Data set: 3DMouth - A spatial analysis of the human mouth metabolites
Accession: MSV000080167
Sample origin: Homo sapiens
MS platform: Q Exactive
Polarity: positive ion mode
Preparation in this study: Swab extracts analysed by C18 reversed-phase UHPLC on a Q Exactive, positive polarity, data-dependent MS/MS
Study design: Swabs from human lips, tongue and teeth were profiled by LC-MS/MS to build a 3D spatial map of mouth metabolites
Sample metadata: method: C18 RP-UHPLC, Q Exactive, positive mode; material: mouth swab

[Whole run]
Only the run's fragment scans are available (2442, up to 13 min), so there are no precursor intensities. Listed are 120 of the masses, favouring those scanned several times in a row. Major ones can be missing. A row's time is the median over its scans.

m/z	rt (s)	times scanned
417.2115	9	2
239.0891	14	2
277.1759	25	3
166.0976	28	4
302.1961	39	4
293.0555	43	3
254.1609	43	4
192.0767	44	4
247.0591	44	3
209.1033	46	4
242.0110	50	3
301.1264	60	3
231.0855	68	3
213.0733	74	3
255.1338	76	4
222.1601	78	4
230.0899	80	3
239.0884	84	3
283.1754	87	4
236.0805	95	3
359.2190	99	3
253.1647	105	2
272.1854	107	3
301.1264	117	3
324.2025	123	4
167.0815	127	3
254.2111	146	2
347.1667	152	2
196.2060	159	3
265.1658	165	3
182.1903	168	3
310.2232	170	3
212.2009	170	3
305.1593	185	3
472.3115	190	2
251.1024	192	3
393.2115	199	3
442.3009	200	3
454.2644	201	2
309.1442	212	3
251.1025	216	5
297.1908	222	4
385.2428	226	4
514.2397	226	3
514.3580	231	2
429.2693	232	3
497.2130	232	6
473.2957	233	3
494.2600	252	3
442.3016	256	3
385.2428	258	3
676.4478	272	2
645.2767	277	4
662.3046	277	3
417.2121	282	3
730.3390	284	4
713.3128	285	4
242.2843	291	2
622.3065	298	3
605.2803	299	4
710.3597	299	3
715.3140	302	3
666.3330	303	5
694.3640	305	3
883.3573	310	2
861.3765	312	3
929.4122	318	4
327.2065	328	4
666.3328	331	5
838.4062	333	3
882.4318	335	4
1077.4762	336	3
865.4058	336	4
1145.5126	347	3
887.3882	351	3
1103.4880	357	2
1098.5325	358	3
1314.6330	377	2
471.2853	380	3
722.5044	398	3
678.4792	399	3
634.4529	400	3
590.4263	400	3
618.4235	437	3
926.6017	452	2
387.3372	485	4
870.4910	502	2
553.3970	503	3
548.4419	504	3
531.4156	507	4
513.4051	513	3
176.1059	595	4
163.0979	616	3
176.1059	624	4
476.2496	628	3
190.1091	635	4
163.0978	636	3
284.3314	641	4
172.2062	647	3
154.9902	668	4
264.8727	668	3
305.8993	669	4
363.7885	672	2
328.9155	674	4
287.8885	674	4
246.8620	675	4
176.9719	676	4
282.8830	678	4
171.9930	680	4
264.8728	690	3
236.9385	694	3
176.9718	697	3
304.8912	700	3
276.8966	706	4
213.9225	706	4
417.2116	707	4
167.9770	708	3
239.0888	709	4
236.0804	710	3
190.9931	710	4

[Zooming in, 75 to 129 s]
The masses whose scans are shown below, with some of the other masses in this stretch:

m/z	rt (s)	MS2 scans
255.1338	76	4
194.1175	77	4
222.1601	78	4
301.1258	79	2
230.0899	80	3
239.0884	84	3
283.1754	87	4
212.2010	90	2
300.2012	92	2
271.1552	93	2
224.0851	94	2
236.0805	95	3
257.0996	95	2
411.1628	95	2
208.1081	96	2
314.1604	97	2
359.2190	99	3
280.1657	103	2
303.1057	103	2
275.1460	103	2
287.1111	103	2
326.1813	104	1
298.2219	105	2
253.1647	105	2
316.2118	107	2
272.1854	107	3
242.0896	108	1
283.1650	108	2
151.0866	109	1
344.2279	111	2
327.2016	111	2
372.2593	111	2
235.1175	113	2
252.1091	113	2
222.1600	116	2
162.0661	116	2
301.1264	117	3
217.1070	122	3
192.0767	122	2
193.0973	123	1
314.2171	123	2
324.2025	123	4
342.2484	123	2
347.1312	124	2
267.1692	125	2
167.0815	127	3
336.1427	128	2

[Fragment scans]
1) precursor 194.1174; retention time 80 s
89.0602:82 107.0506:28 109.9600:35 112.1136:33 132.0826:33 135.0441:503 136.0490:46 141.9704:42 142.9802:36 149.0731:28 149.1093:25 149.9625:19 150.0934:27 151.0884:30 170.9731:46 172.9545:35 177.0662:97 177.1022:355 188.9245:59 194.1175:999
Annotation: Ion formula C11H16NO2+; adduct and structure open.
Peaks:
107.0506 C7H7O+ (C4H9NO lost)
112.1136 C7H14N+ (C4H2O2 lost)
132.0826 C9H10N+ (C2H6O2 lost)
135.0441 C8H7O2+ (C3H9N lost)
150.0934 C9H12NO+ (C2H4O lost)
194.1175 C11H16NO2+ (precursor)

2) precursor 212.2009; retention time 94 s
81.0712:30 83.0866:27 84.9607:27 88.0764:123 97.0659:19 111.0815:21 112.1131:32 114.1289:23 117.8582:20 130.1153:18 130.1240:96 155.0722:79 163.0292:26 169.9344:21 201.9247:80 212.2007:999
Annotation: Ion C13H26NO+, likely [M+H]+ of C13H25NO; structure open.
Peaks:
81.0712 C6H9+
83.0866 C6H11+
88.0764 C4H10NO+
97.0659 C6H9O+
111.0815 C7H11O+
112.1131 C7H14N+
114.1289 C7H16N+ (C6H10O lost)
130.1240 C7H16NO+ (C6H10 lost)
212.2007 C13H26NO+ (precursor)
Chance of each structure for C13H25NO [M+H]+:
N-cyclohexyl-N,4-dimethylpentanamide, CC(C)CCC(=O)N(C)C1CCCCC1: 0.14
none of these: 0.86

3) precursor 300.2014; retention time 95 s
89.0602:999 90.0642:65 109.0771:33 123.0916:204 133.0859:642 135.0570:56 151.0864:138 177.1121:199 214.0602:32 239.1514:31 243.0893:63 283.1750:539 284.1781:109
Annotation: Best structure, with high confidence: Hexaethylene glycol, OCCOCCOCCOCCOCCOCCO (C12H26O7, [M+NH4]+). Likely class: Organooxygen compounds.
Peaks:
89.0602 C4H9O2+ (piece *CCOCCO)
283.1750 C12H27O7+ (NH3 lost)
Chance of each structure for C12H26O7 [M+NH4]+:
Hexaethylene glycol, OCCOCCOCCOCCOCCOCCO: 0.92
none of these: 0.08

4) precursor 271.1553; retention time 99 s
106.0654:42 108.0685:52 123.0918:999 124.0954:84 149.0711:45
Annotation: Ion C15H19N4O+, likely [M+H]+ of C15H18N4O; structure open. Likely class: Benzene and substituted derivatives.
Peaks:
106.0654 C7H8N+
123.0918 C7H11N2+
149.0711 C8H9N2O+
Chance of each structure for C15H18N4O [M+H]+:
1,3-bis(5-amino-2-methylphenyl)urea, Cc1ccc(N)cc1NC(=O)Nc1cc(N)ccc1C: 0.11
1,3-bis(3-amino-4-methylphenyl)urea, Cc1ccc(NC(=O)Nc2ccc(C)c(N)c2)cc1N: 0.11
1,3-bis(3-amino-2-methylphenyl)urea, Cc1c(N)cccc1NC(=O)Nc1cccc(N)c1C: 0.06
1-(3-amino-4-methylphenyl)-3-(5-amino-2-methylphenyl)urea, Cc1ccc(NC(=O)Nc2cc(N)ccc2C)cc1N: 0.04
none of these: 0.68

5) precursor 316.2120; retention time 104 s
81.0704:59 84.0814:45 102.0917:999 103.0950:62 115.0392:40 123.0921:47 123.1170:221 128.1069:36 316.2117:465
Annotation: Ion C16H30NO5+, likely [M+H]+ of C16H29NO5; structure open. Likely class: Fatty Acyls.
Peaks:
81.0704 C6H9+
84.0814 C5H10N+
102.0917 C5H12NO+
123.1170 C9H15+
316.2117 C16H30NO5+ (precursor)
Chance of each structure for C16H29NO5 [M+H]+:
COC(=O)CCC(=O)OCCN1C(C)(C)CC(O)CC1(C)C: 0.11
CC1(C)CC(OC(=O)CCCC(=O)O)CC(C)(C)N1CCO (in silico): 0.03
COC(=O)CCC(=O)OC1CC(C)(C)N(CCO)C(C)(C)C1 (in silico): 0.03
none of these: 0.83

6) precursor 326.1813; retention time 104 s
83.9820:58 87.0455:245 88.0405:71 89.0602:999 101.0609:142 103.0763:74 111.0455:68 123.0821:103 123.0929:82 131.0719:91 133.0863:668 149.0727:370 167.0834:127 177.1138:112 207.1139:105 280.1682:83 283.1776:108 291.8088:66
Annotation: Ion formula C13H28NO8+; adduct and structure open.
Peaks:
87.0455 C4H7O2+
88.0405 C3H6NO2+
89.0602 C4H9O2+
101.0609 C5H9O2+
103.0763 C5H11O2+
111.0455 C6H7O2+
123.0821 C8H11O+
131.0719 C6H11O3+
177.1138 C8H17O4+
283.1776 C12H27O7+ (HNCO lost)

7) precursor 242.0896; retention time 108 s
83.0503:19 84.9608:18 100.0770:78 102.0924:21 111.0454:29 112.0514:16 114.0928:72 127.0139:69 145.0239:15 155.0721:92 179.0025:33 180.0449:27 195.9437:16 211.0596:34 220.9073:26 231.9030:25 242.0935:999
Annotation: Ion formula C11H13N3NaO2+; adduct and structure open. Another ion of the same compound would help confirm this.
Peaks:
83.0503 C5H7O+
100.0770 C5H10NO+
111.0454 C6H7O2+
112.0514 C4H6N3O+
242.0935 C11H13N3NaO2+ (precursor)

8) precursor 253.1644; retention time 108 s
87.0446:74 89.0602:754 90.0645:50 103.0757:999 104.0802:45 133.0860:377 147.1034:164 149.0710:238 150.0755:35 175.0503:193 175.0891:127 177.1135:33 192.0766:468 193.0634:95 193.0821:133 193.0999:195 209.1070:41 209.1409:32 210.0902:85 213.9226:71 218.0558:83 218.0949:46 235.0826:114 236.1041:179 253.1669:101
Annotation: Ion C11H25O6+, likely [M+H]+ of C11H24O6; structure open.
Peaks:
87.0446 C4H7O2+
89.0602 C4H9O2+
103.0757 C5H11O2+
147.1034 C7H15O3+
253.1669 C11H25O6+ (precursor)
Chance of each structure for C11H24O6 [M+H]+:
2,5,8,11,14-Pentaoxahexadecan-16-ol, COCCOCCOCCOCCOCCO: 0.19
none of these: 0.81

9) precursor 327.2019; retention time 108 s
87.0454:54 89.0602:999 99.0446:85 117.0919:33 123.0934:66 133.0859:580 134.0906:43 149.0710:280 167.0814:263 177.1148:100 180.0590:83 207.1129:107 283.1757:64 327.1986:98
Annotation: Best structure, with high confidence: heptaethylene glycol, OCCOCCOCCOCCOCCOCCOCCO (C14H30O8, [M+H]+).
Peaks:
87.0454 C4H7O2+
89.0602 C4H9O2+ (piece *CCOCCO)
99.0446 C5H7O2+
283.1757 C12H27O7+ (C2H4O lost)
327.1986 C14H31O8+ (precursor)
Chance of each structure for C14H30O8 [M+H]+:
heptaethylene glycol, OCCOCCOCCOCCOCCOCCOCCO: 0.95
none of these: 0.05

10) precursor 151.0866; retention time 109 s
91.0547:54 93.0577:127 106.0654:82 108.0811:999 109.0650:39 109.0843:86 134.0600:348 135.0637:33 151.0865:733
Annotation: Ion formula C8H11N2O+; adduct and structure open. Likely class: Benzene and substituted derivatives.
Peaks:
91.0547 C7H7+ (CH4N2O lost)
106.0654 C7H8N+ (CH3NO lost)
108.0811 C7H10N+ (HNCO lost)
134.0600 C8H8NO+ (NH3 lost)
151.0865 C8H11N2O+ (precursor)

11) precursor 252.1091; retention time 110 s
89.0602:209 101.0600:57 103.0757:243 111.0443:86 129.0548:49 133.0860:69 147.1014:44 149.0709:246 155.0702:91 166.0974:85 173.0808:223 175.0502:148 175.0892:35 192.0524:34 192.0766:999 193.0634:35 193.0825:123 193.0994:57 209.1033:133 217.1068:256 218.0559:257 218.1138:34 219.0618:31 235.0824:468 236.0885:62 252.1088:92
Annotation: Ion C10H14N5O3+, likely [M+H]+ of C10H13N5O3; structure open.
Peaks:
89.0602 C4H9O2+
101.0600 C5H9O2+
103.0757 C5H11O2+
111.0443 C6H7O2+
129.0548 C6H9O3+
149.0709 C8H9N2O+
166.0974 C8H12N3O+ (C2H2N2O2 lost)
175.0502 C9H7N2O2+ (CH7N3O lost)
192.0766 C9H10N3O2+ (CH4N2O lost)
209.1033 C9H13N4O2+ (HNCO lost)
235.0824 C10H11N4O3+ (NH3 lost)
252.1088 C10H14N5O3+ (precursor)

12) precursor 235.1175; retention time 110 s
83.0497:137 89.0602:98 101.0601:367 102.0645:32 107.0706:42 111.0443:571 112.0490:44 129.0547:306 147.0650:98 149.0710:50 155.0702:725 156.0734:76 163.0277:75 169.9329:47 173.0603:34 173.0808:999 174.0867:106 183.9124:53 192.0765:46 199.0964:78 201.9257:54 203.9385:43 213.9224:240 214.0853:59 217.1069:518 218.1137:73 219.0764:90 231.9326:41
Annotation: Ion C10H19O6+, likely [M+H]+ of C10H18O6; structure open. Likely class: Hydroxy acids and derivatives.
Peaks:
83.0497 C5H7O+
89.0602 C4H9O2+
101.0601 C5H9O2+
107.0706 C4H11O3+
111.0443 C6H7O2+
129.0547 C6H9O3+
147.0650 C6H11O4+ (C4H8O2 lost)
199.0964 C10H15O4+ (2 H2O lost)
Chance of each structure for C10H18O6 [M+H]+:
6-[2-(2-hydroxyethoxy)ethoxy]-6-oxohexanoic acid, O=C(O)CCCCC(=O)OCCOCCO: 0.51
bis(2-hydroxyethyl) hexanedioate, O=C(CCCCC(=O)OCCO)OCCO: 0.18
none of these: 0.31

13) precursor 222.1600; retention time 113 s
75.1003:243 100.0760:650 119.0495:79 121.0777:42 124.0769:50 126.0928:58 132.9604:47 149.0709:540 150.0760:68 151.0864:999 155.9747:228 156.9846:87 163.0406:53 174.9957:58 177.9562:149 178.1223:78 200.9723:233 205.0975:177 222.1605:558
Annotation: Ion C12H20N3O+, likely [M+H]+ of C12H19N3O; structure open. Likely class: Benzene and substituted derivatives.
Peaks:
100.0760 C5H10NO+
119.0495 C8H7O+
121.0777 C7H9N2+
124.0769 C7H10NO+ (C5H10N2 lost)
126.0928 C7H12NO+ (C5H8N2 lost)
149.0709 C8H9N2O+ (C4H11N lost)
151.0864 C8H11N2O+ (C4H9N lost)
178.1223 C11H16NO+ (CH4N2 lost)
222.1605 C12H20N3O+ (precursor)
Chance of each structure for C12H19N3O [M+H]+:
3-(3-amino-4-methylphenyl)-1,1-diethylurea, CCN(CC)C(=O)Nc1ccc(C)c(N)c1: 0.12
3-(3-amino-2-methylphenyl)-1,1-diethylurea, CCN(CC)C(=O)Nc1cccc(N)c1C: 0.11
3-(5-amino-2-methylphenyl)-1,1-diethylurea, CCN(CC)C(=O)Nc1cc(N)ccc1C: 0.08
none of these: 0.69

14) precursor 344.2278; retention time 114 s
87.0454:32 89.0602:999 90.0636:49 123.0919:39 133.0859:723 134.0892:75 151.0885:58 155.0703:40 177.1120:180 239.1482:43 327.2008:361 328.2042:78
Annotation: Appears at about the same time as scan 9, and the two masses fit one molecule, C14H30O8, as [M+H]+ there and [M+NH4]+ here. Best structure, with high confidence: heptaethylene glycol, OCCOCCOCCOCCOCCOCCOCCO (C14H30O8, [M+NH4]+).
Peaks:
89.0602 C4H9O2+ (piece *CCOCCO)
177.1120 C8H17O4+ (piece *CCOCCOCCOCCO)
239.1482 C10H23O6+ (piece *OCCOCCOCCOCCOCCO)
327.2008 C14H31O8+ (NH3 lost)
Chance of each structure for C14H30O8 [M+NH4]+:
heptaethylene glycol, OCCOCCOCCOCCOCCOCCOCCO: 0.96
none of these: 0.04

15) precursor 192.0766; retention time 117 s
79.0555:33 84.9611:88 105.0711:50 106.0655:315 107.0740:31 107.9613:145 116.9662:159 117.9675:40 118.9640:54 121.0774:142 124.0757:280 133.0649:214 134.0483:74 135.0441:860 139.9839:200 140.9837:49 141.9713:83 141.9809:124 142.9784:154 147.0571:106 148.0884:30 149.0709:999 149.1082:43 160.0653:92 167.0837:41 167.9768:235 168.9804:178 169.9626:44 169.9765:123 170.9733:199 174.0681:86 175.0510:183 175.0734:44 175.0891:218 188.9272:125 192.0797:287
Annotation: Ion C9H10N3O2+, likely [M+H]+ of C9H9N3O2; structure open.
Peaks:
105.0711 C8H9+ (CHN3O2 lost)
106.0655 C7H8N+ (C2H2N2O2 lost)
121.0774 C7H9N2+ (C2HNO2 lost)
124.0757 C7H10NO+ (C2N2O lost)
135.0441 C8H7O2+ (CH3N3 lost)
147.0571 C8H7N2O+ (CH3NO lost)
149.0709 C8H9N2O+ (HNCO lost)
174.0681 C9H8N3O+ (H2O lost)
175.0510 C9H7N2O2+ (NH3 lost)

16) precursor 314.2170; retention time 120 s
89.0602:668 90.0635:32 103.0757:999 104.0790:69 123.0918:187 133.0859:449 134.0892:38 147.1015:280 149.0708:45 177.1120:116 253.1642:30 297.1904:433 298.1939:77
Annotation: Ion C13H32NO7+, likely [M+NH4]+ of C13H28O7; structure open. Likely class: Organooxygen compounds.
Peaks:
89.0602 C4H9O2+
103.0757 C5H11O2+
147.1015 C7H15O3+
297.1904 C13H29O7+ (NH3 lost)
Chance of each structure for C13H28O7 [M+NH4]+:
hexaethylene glycol monomethyl ether, COCCOCCOCCOCCOCCOCCO: 0.50
none of these: 0.50

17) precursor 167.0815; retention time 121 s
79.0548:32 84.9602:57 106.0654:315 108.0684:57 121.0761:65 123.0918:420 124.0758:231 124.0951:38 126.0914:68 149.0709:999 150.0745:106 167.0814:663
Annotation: Ion formula C8H11N2O2+; adduct and structure open.
Peaks:
106.0654 C7H8N+ (CH3NO2 lost)
121.0761 C7H9N2+ (CH2O2 lost)
123.0918 C7H11N2+ (CO2 lost)
124.0758 C7H10NO+ (HNCO lost)
149.0709 C8H9N2O+ (H2O lost)
167.0814 C8H11N2O2+ (precursor)

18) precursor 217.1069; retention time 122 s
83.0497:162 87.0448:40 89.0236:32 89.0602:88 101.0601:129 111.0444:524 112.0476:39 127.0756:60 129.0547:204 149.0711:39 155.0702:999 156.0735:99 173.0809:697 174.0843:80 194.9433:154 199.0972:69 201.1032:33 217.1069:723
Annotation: Ion formula C10H17O5+; adduct and structure open.
Peaks:
83.0497 C5H7O+
87.0448 C4H7O2+
89.0602 C4H9O2+
101.0601 C5H9O2+
111.0444 C6H7O2+
127.0756 C7H11O2+ (C3H6O3 lost)
129.0547 C6H9O3+ (C4H8O2 lost)
199.0972 C10H15O4+ (H2O lost)

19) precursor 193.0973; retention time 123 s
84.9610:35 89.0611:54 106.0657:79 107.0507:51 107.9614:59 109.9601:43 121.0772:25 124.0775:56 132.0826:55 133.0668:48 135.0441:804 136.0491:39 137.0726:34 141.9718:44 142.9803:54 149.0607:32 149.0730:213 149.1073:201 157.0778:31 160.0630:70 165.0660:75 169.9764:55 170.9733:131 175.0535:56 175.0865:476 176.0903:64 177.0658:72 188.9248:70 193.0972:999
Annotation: Ion formula C10H13N2O2+; adduct and structure open.
Peaks:
106.0657 C7H8N+ (C3H5NO2 lost)
107.0507 C7H7O+ (C3H6N2O lost)
124.0775 C7H10NO+ (C3H3NO lost)
132.0826 C9H10N+ (CH3NO2 lost)
133.0668 C9H9O+ (CH4N2O lost)
135.0441 C8H7O2+ (C2H6N2 lost)
137.0726 C7H9N2O+ (C3H4O lost)
149.0730 C8H9N2O+ (C2H4O lost)
149.1073 C9H13N2+ (CO2 lost)
165.0660 C8H9N2O2+ (C2H4 lost)
175.0865 C10H11N2O+ (H2O lost)
177.0658 C9H9N2O2+ (CH4 lost)
193.0972 C10H13N2O2+ (precursor)

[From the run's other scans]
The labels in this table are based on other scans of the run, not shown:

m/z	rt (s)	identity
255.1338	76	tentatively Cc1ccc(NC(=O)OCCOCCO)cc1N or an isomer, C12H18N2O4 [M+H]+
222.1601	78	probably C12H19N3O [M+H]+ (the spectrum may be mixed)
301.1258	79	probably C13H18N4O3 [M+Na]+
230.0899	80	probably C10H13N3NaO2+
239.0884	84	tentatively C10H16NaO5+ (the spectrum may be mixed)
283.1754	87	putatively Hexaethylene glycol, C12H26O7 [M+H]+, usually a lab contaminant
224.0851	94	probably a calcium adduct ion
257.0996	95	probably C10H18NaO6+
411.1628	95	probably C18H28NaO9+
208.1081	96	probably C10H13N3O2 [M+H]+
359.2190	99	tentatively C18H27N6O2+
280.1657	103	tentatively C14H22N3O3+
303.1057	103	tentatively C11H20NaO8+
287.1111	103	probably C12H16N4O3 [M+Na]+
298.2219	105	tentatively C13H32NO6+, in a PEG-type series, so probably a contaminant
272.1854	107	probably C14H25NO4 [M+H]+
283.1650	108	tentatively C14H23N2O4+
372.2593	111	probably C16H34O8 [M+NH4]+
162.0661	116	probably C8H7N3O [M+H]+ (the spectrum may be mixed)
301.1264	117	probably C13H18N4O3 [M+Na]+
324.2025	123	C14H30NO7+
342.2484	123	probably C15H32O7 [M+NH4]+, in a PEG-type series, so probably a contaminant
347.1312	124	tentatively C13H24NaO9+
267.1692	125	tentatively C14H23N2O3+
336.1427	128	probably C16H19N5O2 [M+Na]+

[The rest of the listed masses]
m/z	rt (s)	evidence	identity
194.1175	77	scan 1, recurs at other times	C11H16NO2+ (perhaps background, or a peak's tail)
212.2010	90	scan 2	probably C13H25NO [M+H]+
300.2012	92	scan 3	Hexaethylene glycol, C12H26O7 [M+NH4]+, usually a lab contaminant
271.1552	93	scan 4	probably C15H18N4O [M+H]+
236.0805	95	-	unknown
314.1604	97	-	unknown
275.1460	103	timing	probably [M+Na]+ of the molecule that gives 253.1647 (C11H24O6)
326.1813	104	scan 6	C13H28NO8+
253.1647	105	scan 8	probably C11H24O6 [M+H]+
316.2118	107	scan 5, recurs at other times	probably C16H29NO5 [M+H]+ (perhaps background, or a peak's tail)
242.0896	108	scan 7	probably C11H13N3NaO2+
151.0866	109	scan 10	C8H11N2O+
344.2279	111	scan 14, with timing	probably [M+NH4]+ of the molecule that gives 327.2016 (heptaethylene glycol), usually a lab contaminant
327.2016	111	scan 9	heptaethylene glycol, C14H30O8 [M+H]+, usually a lab contaminant
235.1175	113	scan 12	probably C10H18O6 [M+H]+
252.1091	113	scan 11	probably C10H13N5O3 [M+H]+
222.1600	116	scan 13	probably C12H19N3O [M+H]+
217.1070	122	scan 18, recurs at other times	C10H17O5+ (perhaps background, or a peak's tail)
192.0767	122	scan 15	probably C9H9N3O2 [M+H]+
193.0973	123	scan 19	C10H13N2O2+
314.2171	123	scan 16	probably C13H28O7 [M+NH4]+, in a PEG-type series, so probably a contaminant
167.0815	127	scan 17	C8H11N2O2+

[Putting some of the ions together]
- At 105 s, 2 masses probably come from one molecule, C11H24O6: 253.1647 [M+H]+ and 275.1460 [M+Na]+.
- At 111 s, 2 masses probably come from one molecule, heptaethylene glycol (C14H30O8), usually a lab contaminant: 327.2016 [M+H]+ and 344.2279 [M+NH4]+.